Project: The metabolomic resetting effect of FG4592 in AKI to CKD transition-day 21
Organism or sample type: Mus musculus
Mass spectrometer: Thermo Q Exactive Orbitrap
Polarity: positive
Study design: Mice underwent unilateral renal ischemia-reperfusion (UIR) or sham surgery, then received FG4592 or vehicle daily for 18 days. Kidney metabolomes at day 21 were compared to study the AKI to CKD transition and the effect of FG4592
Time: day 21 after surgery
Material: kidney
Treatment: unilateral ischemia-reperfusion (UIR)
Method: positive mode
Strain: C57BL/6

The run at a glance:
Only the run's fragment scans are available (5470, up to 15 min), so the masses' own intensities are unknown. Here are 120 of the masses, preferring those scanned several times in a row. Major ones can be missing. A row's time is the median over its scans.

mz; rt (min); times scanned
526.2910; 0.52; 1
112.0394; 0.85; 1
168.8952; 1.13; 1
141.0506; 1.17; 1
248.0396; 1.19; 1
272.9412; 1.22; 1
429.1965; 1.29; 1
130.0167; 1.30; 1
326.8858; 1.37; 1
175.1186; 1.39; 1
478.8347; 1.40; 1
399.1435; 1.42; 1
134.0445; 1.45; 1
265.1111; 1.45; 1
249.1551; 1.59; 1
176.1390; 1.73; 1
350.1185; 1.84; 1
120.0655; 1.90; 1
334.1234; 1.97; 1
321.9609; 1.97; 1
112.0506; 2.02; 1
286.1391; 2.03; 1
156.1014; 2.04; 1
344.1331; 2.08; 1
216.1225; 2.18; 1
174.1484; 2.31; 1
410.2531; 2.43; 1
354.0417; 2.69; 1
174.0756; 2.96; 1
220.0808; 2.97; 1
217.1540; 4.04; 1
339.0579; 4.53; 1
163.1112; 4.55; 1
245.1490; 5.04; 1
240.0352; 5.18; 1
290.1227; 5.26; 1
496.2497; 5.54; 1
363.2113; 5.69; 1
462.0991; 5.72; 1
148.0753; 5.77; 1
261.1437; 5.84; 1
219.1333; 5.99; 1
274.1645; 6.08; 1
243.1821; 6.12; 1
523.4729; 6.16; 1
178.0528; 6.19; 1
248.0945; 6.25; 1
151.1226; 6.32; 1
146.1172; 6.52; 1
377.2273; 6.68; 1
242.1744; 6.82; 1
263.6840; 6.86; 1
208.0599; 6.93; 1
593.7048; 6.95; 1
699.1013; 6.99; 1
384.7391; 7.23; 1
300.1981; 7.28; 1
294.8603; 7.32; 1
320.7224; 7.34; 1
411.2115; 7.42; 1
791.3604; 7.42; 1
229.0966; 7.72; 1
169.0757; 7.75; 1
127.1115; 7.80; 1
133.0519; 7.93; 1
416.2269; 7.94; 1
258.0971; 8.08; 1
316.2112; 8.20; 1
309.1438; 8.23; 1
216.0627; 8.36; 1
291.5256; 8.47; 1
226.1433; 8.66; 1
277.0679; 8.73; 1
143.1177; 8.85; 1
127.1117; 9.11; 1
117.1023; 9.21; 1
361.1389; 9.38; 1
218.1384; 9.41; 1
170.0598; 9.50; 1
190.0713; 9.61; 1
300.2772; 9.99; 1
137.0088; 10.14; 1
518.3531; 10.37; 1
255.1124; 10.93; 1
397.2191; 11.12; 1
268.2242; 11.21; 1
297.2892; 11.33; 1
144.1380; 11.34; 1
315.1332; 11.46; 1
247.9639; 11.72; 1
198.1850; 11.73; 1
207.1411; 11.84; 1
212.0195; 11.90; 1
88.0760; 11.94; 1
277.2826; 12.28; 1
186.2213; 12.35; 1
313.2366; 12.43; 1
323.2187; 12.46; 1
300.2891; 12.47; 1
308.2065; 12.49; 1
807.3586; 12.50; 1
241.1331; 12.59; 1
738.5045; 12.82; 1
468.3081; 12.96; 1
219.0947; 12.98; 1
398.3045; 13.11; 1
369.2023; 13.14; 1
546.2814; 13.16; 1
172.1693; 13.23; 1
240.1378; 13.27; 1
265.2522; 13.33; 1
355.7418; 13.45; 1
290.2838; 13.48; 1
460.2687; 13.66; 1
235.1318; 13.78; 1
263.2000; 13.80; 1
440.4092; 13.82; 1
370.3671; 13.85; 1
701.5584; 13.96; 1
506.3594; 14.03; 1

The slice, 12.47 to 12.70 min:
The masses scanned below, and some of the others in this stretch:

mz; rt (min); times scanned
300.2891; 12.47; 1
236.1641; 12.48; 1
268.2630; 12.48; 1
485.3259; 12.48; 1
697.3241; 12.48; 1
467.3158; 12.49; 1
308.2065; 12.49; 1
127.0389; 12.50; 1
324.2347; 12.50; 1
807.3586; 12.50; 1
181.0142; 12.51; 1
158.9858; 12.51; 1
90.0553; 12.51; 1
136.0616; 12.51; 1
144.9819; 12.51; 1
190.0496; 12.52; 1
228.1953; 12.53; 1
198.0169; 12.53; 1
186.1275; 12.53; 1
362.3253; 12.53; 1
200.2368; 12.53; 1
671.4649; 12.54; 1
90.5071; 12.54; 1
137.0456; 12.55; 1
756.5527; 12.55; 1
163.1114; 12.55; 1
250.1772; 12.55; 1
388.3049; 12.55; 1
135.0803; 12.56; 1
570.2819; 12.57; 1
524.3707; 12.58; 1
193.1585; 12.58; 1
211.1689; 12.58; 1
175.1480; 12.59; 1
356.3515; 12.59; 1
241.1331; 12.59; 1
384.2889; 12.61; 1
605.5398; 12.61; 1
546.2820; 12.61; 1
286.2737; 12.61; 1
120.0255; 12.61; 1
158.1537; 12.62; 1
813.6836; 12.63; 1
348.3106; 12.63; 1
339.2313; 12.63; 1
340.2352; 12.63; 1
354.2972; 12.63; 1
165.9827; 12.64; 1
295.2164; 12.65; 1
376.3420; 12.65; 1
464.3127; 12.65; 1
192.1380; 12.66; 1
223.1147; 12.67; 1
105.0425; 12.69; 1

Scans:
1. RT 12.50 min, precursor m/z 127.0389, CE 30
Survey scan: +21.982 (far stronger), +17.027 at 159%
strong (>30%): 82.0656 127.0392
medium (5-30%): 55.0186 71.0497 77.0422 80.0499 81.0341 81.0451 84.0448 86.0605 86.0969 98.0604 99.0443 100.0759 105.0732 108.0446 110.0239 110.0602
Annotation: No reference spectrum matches. No formula scored well. Neutral losses: CO to 99.0443, CH2O2 to 81.0341. Fragments with one fitting formula: 99.0443 C5H7O2+, 81.0451 C4H5N2+, 81.0341 C5H5O+, 71.0497 C4H7O+.

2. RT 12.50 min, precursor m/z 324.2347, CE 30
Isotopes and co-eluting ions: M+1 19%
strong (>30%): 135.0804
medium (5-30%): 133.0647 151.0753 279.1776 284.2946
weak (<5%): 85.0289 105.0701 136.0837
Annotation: Best ion formula, uncertain: C19H34NOS+. (p = 0.53).
Peaks:
m/z 133.0647 C9H9O+
m/z 135.0804 C9H11O+ (C10H23NS lost)
m/z 279.1776 C17H27OS+ (C2H7N lost)

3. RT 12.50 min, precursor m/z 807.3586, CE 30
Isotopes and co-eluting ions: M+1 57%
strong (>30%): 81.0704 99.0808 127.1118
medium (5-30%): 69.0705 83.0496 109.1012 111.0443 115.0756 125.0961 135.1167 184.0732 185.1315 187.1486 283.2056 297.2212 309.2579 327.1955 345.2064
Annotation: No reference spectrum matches. No formula scored well. Fragments with one fitting formula: 135.1167 C10H15+, 127.1118 C8H15O+, 125.0961 C8H13O+, 115.0756 C6H11O2+, 111.0443 C6H7O2+, 109.1012 C8H13+, 99.0808 C6H11O+, 83.0496 C5H7O+, 81.0704 C6H9+, 69.0705 C5H9+.

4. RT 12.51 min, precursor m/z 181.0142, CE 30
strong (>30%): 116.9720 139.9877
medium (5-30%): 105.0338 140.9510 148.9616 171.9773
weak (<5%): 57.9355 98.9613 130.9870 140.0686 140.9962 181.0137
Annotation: Reads as inorganic or metal-containing ion. (p = 0.80)

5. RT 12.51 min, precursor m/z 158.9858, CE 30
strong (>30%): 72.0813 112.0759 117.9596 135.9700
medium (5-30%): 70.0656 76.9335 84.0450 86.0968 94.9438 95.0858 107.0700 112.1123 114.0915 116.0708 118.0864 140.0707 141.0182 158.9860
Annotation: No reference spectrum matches. No formula scored well.

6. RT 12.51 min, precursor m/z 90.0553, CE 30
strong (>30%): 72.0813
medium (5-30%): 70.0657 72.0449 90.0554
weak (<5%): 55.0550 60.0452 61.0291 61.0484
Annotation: Ion formula C3H8NO2+; adduct and structure open. Much of the strong signal is not assigned to this ion. The spectrum may be mixed.

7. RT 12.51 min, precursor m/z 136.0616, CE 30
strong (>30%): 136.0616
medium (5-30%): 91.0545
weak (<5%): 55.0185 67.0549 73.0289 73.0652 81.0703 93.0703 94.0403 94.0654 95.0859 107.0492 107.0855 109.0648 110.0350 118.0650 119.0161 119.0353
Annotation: Best ion formula, uncertain: C5H6N5+.

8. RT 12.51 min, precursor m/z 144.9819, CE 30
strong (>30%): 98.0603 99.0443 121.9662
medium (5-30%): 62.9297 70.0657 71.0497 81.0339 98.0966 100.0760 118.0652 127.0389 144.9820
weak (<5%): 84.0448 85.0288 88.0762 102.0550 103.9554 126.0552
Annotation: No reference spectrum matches. No formula scored well.

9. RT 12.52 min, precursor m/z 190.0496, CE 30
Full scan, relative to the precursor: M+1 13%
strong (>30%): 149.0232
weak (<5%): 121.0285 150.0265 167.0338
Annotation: Best ion formula, uncertain: C10H8NO3+. (p = 0.57).
Peaks:
m/z 149.0232 C8H5O3+ (C2H3N lost)

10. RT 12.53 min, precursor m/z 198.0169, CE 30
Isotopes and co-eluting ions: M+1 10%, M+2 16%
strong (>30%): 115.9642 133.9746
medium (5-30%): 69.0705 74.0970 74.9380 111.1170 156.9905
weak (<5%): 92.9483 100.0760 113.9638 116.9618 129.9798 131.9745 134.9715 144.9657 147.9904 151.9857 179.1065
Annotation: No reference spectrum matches. No formula scored well.

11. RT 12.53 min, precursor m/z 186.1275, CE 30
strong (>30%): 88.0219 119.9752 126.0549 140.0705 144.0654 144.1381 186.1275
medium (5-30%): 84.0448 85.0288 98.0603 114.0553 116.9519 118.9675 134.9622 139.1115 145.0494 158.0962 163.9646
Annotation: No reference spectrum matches. No formula scored well. Neutral losses: C2H4 to 158.0962. Fragments with one fitting formula: 158.0962 C11H12N+.

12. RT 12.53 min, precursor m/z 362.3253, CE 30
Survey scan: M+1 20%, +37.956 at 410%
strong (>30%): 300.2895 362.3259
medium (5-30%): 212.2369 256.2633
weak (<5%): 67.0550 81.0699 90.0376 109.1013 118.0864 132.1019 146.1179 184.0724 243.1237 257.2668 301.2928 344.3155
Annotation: Ion C20H44NO4+, likely [M+H]+ of C20H43NO4; structure open. (p = 0.84).
Structure candidates for C20H43NO4 [M+H]+, most likely first:
CCCCCCCCCCCCN(CCOCCO)CCOCCO: 36%
something else: 64%
Peaks:
m/z 212.2369 C14H30N+ (C6H14O4 lost)
m/z 256.2633 C16H34NO+ (C4H10O3 lost)
m/z 300.2895 C18H38NO2+ (C2H6O2 lost)
m/z 344.3155 C20H42NO3+ (H2O lost)
m/z 362.3259 C20H44NO4+ precursor

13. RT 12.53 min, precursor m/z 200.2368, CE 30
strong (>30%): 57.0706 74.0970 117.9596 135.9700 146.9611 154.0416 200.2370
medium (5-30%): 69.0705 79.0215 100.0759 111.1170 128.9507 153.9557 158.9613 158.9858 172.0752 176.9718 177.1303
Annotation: Best ion formula, uncertain: C13H30N+. Much of the strong signal is not assigned to this ion. The spectrum may be mixed.

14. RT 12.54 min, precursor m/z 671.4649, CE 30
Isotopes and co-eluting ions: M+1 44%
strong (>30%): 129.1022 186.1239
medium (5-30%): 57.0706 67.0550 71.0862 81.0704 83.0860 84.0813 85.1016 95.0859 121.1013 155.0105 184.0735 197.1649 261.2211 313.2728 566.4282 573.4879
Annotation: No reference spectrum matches. No formula scored well. Neutral losses: H3PO4 to 573.4879. Fragments with one fitting formula: 129.1022 C6H13N2O+, 121.1013 C9H13+, 95.0859 C7H11+, 85.1016 C6H13+, 84.0813 C5H10N+, 83.0860 C6H11+, 81.0704 C6H9+, 71.0862 C5H11+, 67.0550 C5H7+, 57.0706 C4H9+. Possible markers: 84.0813 (lysine or pipecolate immonium).

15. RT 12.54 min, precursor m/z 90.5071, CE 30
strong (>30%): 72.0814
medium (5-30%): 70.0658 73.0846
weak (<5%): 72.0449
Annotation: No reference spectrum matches. No formula scored well. The spectrum may be mixed.

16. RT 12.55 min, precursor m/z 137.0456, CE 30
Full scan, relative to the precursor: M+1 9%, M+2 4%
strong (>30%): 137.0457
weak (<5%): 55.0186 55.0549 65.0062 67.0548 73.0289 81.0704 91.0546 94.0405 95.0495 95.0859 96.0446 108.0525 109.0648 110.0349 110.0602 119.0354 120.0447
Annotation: Ion formula C5H5N4O+; adduct and structure open.

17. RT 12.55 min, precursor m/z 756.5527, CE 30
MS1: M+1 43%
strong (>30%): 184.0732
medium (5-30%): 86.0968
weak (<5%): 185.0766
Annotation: Fragments are those of a phosphatidylcholine. Mass fits PC 34:3, C42H78NO8P, as [M+H]+. Only the total of carbons and double bonds is known.
Peaks:
m/z 86.0968 C5H12N+
m/z 184.0732 C5H15NO4P+

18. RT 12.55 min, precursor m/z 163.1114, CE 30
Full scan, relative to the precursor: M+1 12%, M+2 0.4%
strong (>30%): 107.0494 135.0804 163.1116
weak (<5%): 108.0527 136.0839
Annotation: Ion formula C11H15O+; adduct and structure open. (p = 1.00).
Structure candidates for C11H16O2 [M+H-H2O]+, most likely first:
1-(4-ethoxyphenyl)propan-1-ol, CCOc1ccc(C(O)CC)cc1: 18%
something else: 82%
Peaks:
m/z 107.0494 C7H7O+ (C4H8 lost)
m/z 135.0804 C9H11O+ (C2H4 lost)
m/z 163.1116 C11H15O+ precursor

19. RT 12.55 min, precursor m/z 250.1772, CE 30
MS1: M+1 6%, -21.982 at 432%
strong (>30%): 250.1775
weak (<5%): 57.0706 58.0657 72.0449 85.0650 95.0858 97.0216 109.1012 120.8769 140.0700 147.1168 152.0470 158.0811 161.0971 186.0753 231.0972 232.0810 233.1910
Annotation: Ion formula C13H25NNaO2+; adduct and structure open. Another ion of the same compound would help confirm this.

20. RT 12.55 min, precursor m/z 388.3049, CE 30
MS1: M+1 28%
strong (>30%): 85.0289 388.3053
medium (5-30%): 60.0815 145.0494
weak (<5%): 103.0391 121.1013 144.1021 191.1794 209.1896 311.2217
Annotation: [M+H]+ of CAR 14:0;O, C21H41NO5 (rule-based lipid annotation). The places of the oxygens and of any double bond are not determined.
Peaks:
m/z 60.0815 C3H10N+
m/z 85.0289 C4H5O2+
m/z 103.0391 C4H7O3+
m/z 145.0494 C6H9O4+
m/z 388.3053 C21H42NO5+ precursor

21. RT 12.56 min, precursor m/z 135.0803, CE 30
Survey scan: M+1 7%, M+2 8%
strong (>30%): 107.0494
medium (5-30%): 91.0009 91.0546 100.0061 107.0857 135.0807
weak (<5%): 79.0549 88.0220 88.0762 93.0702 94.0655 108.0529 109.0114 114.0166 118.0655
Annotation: Ion C9H11O+, likely [M+H]+ of C9H10O; structure open. A better scan would help confirm this. (p = 0.91).
Structure candidates for C9H10O [M+H]+, most likely first:
2,4-Dimethylbenzaldehyde, Cc1ccc(C=O)c(C)c1: 20%
3,4-Dimethylbenzaldehyde, Cc1ccc(C=O)cc1C: 8%
3,5-Dimethylbenzaldehyde, Cc1cc(C)cc(C=O)c1: 4%
2,3-Dimethylbenzaldehyde, Cc1cccc(C=O)c1C: 3%
something else: 65%
Peaks:
m/z 91.0546 C7H7+ (C2H4O lost)
m/z 107.0494 C7H7O+ (C2H4 lost)
m/z 107.0857 C8H11+ (CO lost)
m/z 135.0807 C9H11O+ precursor

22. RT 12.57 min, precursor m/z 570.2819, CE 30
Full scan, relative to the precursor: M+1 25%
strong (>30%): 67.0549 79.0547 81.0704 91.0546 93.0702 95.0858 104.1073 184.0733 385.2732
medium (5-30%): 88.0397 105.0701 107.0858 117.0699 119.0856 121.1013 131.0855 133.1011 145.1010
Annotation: Tentatively the lipid LPS 22:6 (C28H44NO9P, [M+H]+). A better scan would help confirm this. (p = 0.63).
Peaks:
m/z 67.0549 C5H7+
m/z 79.0547 C6H7+
m/z 81.0704 C6H9+
m/z 88.0397 C3H6NO2+
m/z 91.0546 C7H7+
m/z 93.0702 C7H9+
m/z 95.0858 C7H11+
m/z 104.1073 C5H14NO+
m/z 105.0701 C8H9+
m/z 107.0858 C8H11+
m/z 117.0699 C9H9+
m/z 119.0856 C9H11+
m/z 121.1013 C9H13+
m/z 131.0855 C10H11+
m/z 133.1011 C10H13+
m/z 145.1010 C11H13+
m/z 184.0733 C5H15NO4P+

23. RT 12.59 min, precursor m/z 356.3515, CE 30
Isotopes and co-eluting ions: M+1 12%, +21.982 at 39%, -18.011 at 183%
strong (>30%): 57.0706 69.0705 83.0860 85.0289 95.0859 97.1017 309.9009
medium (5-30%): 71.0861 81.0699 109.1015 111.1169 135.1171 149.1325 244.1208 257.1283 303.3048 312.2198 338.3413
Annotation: Ion formula C22H46NO2+; adduct and structure open. (p = 0.99).
Peaks:
m/z 57.0706 C4H9+
m/z 69.0705 C5H9+
m/z 71.0861 C5H11+
m/z 81.0699 C6H9+
m/z 83.0860 C6H11+
m/z 85.0289 C4H5O2+
m/z 95.0859 C7H11+
m/z 97.1017 C7H13+
m/z 109.1015 C8H13+
m/z 111.1169 C8H15+
m/z 135.1171 C10H15+
m/z 149.1325 C11H17+
m/z 303.3048 C22H39+ (2 H2O + NH3 lost)
m/z 338.3413 C22H44NO+ (H2O lost)

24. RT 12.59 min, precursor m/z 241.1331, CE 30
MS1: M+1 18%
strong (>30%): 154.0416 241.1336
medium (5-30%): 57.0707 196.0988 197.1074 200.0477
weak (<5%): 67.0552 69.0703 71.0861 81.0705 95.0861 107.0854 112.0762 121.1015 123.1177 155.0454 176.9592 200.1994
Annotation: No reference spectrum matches. Tentative formulas, best first: C15H17N2O+, score 0.81. Top candidate: [M+H]+ of C15H16N2O. If C15H17N2O+: fragments: 197.1074 C13H13N2+, 121.1015 C9H13+, 112.0762 C6H10NO+, 107.0854 C8H11+, 95.0861 C7H11+, 81.0705 C6H9+, 71.0861 C5H11+, 69.0703 C5H9+, 67.0552 C5H7+, 57.0707 C4H9+.

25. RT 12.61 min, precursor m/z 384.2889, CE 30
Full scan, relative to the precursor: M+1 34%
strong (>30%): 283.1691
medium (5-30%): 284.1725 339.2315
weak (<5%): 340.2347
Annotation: Ion formula C25H38NO2+; adduct and structure open. (p = 0.97).
Peaks:
m/z 283.1691 C19H23O2+ (C6H15N lost)
m/z 339.2315 C23H31O2+ (C2H7N lost)

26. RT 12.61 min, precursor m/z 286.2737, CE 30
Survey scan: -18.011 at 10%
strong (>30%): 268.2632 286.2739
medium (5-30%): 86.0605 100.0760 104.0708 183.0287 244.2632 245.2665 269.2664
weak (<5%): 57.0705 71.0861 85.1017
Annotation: Ion C17H36NO2+, likely [M+H]+ of C17H35NO2; structure open. (p = 0.87).
Peaks:
m/z 57.0705 C4H9+
m/z 86.0605 C4H8NO+
m/z 100.0760 C5H10NO+ (C12H26O lost)
m/z 104.0708 C4H10NO2+ (C13H26 lost)
m/z 244.2632 C15H34NO+ (C2H2O lost)
m/z 268.2632 C17H34NO+ (H2O lost)
m/z 286.2739 C17H36NO2+ precursor

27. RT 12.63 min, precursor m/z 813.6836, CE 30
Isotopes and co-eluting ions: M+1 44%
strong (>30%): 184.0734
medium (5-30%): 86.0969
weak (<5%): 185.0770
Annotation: sphingomyelin; SM 42:2;O2; C47H93N2O6P; [M+H]+. Sum composition; the individual chains are not resolved.
Peaks:
m/z 86.0969 C5H12N+
m/z 184.0734 C5H15NO4P+

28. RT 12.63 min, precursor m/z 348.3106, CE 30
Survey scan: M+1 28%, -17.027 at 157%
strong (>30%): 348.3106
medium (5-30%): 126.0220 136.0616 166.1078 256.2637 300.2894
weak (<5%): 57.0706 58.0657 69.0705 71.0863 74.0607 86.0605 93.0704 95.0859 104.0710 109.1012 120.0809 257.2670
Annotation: Best ion formula, uncertain: C19H42NO4+. Another ion of the same compound would help confirm this. (p = 0.84).
Peaks:
m/z 57.0706 C4H9+
m/z 58.0657 C3H8N+
m/z 69.0705 C5H9+
m/z 71.0863 C5H11+
m/z 74.0607 C3H8NO+
m/z 86.0605 C4H8NO+
m/z 93.0704 C7H9+
m/z 95.0859 C7H11+
m/z 104.0710 C4H10NO2+
m/z 109.1012 C8H13+
m/z 120.0809 C8H10N+
m/z 166.1078 C6H16NO4+ (C13H26 lost)
m/z 256.2637 C16H34NO+ (C3H8O3 lost)
m/z 300.2894 C18H38NO2+ (CH4O2 lost)
m/z 348.3106 C19H42NO4+ precursor

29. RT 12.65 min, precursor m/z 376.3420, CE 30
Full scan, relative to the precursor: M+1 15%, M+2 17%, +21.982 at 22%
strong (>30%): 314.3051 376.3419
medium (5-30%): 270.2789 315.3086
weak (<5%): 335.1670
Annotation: Ion formula C21H46NO4+; adduct and structure open. (p = 0.99).
Peaks:
m/z 270.2789 C17H36NO+ (C4H10O3 lost)
m/z 314.3051 C19H40NO2+ (C2H6O2 lost)
m/z 376.3419 C21H46NO4+ precursor

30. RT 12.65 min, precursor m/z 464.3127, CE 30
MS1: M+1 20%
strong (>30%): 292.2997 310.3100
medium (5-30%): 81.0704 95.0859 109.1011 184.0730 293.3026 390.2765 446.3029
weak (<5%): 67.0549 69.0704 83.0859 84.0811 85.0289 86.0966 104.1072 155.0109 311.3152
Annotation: Ion C23H47NO6P+, likely [M+H]+ of C23H46NO6P; structure open. (p = 0.96).
Structure candidates for C23H46NO6P [M+H]+, most likely first:
CCCCCC=CCC=CCCCCCCCCNCCOP(=O)(O)OCC(O)CO (in silico): 13%
something else: 87%
Peaks:
m/z 81.0704 C6H9+
m/z 95.0859 C7H11+
m/z 109.1011 C8H13+
m/z 155.0109 C3H8O5P+
m/z 184.0730 C5H15NO4P+
m/z 292.2997 C20H38N+ (C3H9O6P lost)
m/z 310.3100 C20H40NO+ (C3H7O5P lost)
m/z 390.2765 C20H41NO4P+ (C3H6O2 lost)
m/z 446.3029 C23H45NO5P+ (H2O lost)

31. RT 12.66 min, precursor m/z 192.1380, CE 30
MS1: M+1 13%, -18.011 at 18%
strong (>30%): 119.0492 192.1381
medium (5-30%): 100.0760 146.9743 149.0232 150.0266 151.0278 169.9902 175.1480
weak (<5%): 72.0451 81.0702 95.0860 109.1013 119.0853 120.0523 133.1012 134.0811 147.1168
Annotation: Ion formula C12H18NO+; adduct and structure open. (p = 1.00).
Peaks:
m/z 95.0860 C7H11+ (C5H7NO lost)
m/z 100.0760 C5H10NO+ (C7H8 lost)
m/z 119.0492 C8H7O+ (C4H11N lost)
m/z 192.1381 C12H18NO+ precursor

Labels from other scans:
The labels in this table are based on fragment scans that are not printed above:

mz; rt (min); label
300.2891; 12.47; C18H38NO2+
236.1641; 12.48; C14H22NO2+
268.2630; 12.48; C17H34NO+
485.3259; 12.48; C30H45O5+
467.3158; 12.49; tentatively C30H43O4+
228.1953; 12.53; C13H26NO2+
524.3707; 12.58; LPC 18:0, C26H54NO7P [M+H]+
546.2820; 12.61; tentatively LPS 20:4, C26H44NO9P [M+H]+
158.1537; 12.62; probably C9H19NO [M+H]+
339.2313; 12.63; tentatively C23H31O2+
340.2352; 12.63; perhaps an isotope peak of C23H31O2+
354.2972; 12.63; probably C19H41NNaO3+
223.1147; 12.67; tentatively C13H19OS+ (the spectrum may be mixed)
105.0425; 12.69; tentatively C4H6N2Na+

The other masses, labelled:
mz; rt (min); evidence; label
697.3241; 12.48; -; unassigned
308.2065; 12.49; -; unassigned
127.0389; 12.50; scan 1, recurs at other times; unassigned (perhaps background, or a peak's tail)
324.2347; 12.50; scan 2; tentatively C19H34NOS+
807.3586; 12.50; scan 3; unassigned
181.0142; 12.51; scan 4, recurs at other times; probably an inorganic or metal-containing ion (perhaps background, or a peak's tail)
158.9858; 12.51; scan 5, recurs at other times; unassigned (perhaps background, or a peak's tail)
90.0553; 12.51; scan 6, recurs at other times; probably C3H8NO2+ (the spectrum may be mixed) (perhaps background, or a peak's tail)
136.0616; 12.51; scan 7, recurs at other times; tentatively C5H6N5+ (perhaps background, or a peak's tail)
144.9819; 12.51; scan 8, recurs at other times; unassigned (perhaps background, or a peak's tail)
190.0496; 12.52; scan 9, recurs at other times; tentatively C10H8NO3+ (perhaps background, or a peak's tail)
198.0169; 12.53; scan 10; unassigned
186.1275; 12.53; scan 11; unassigned
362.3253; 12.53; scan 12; probably C20H43NO4 [M+H]+
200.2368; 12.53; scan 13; tentatively C13H30N+ (the spectrum may be mixed)
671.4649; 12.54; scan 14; unassigned
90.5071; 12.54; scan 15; unassigned
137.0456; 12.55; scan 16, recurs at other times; probably C5H5N4O+ (perhaps background, or a peak's tail)
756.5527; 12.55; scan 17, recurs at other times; PC 34:3, C42H78NO8P [M+H]+ (perhaps background, or a peak's tail)
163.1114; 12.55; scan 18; C11H15O+
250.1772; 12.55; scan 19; probably C13H25NNaO2+
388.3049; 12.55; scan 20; CAR 14:0;O, C21H41NO5 [M+H]+
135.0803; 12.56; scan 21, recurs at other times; probably C9H10O [M+H]+ (perhaps background, or a peak's tail)
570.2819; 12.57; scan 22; tentatively LPS 22:6, C28H44NO9P [M+H]+
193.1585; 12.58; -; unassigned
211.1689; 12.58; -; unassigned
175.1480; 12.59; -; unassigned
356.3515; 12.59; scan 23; C22H46NO2+
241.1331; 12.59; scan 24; unassigned
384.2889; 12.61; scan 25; C25H38NO2+
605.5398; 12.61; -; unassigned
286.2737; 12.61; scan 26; probably C17H35NO2 [M+H]+
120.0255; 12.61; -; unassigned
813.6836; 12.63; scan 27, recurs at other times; SM 42:2;O2, C47H93N2O6P [M+H]+ (perhaps background, or a peak's tail)
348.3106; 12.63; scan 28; tentatively C19H42NO4+
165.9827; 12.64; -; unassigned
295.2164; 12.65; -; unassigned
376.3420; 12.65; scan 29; C21H46NO4+
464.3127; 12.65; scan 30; probably C23H46NO6P [M+H]+
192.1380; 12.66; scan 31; C12H18NO+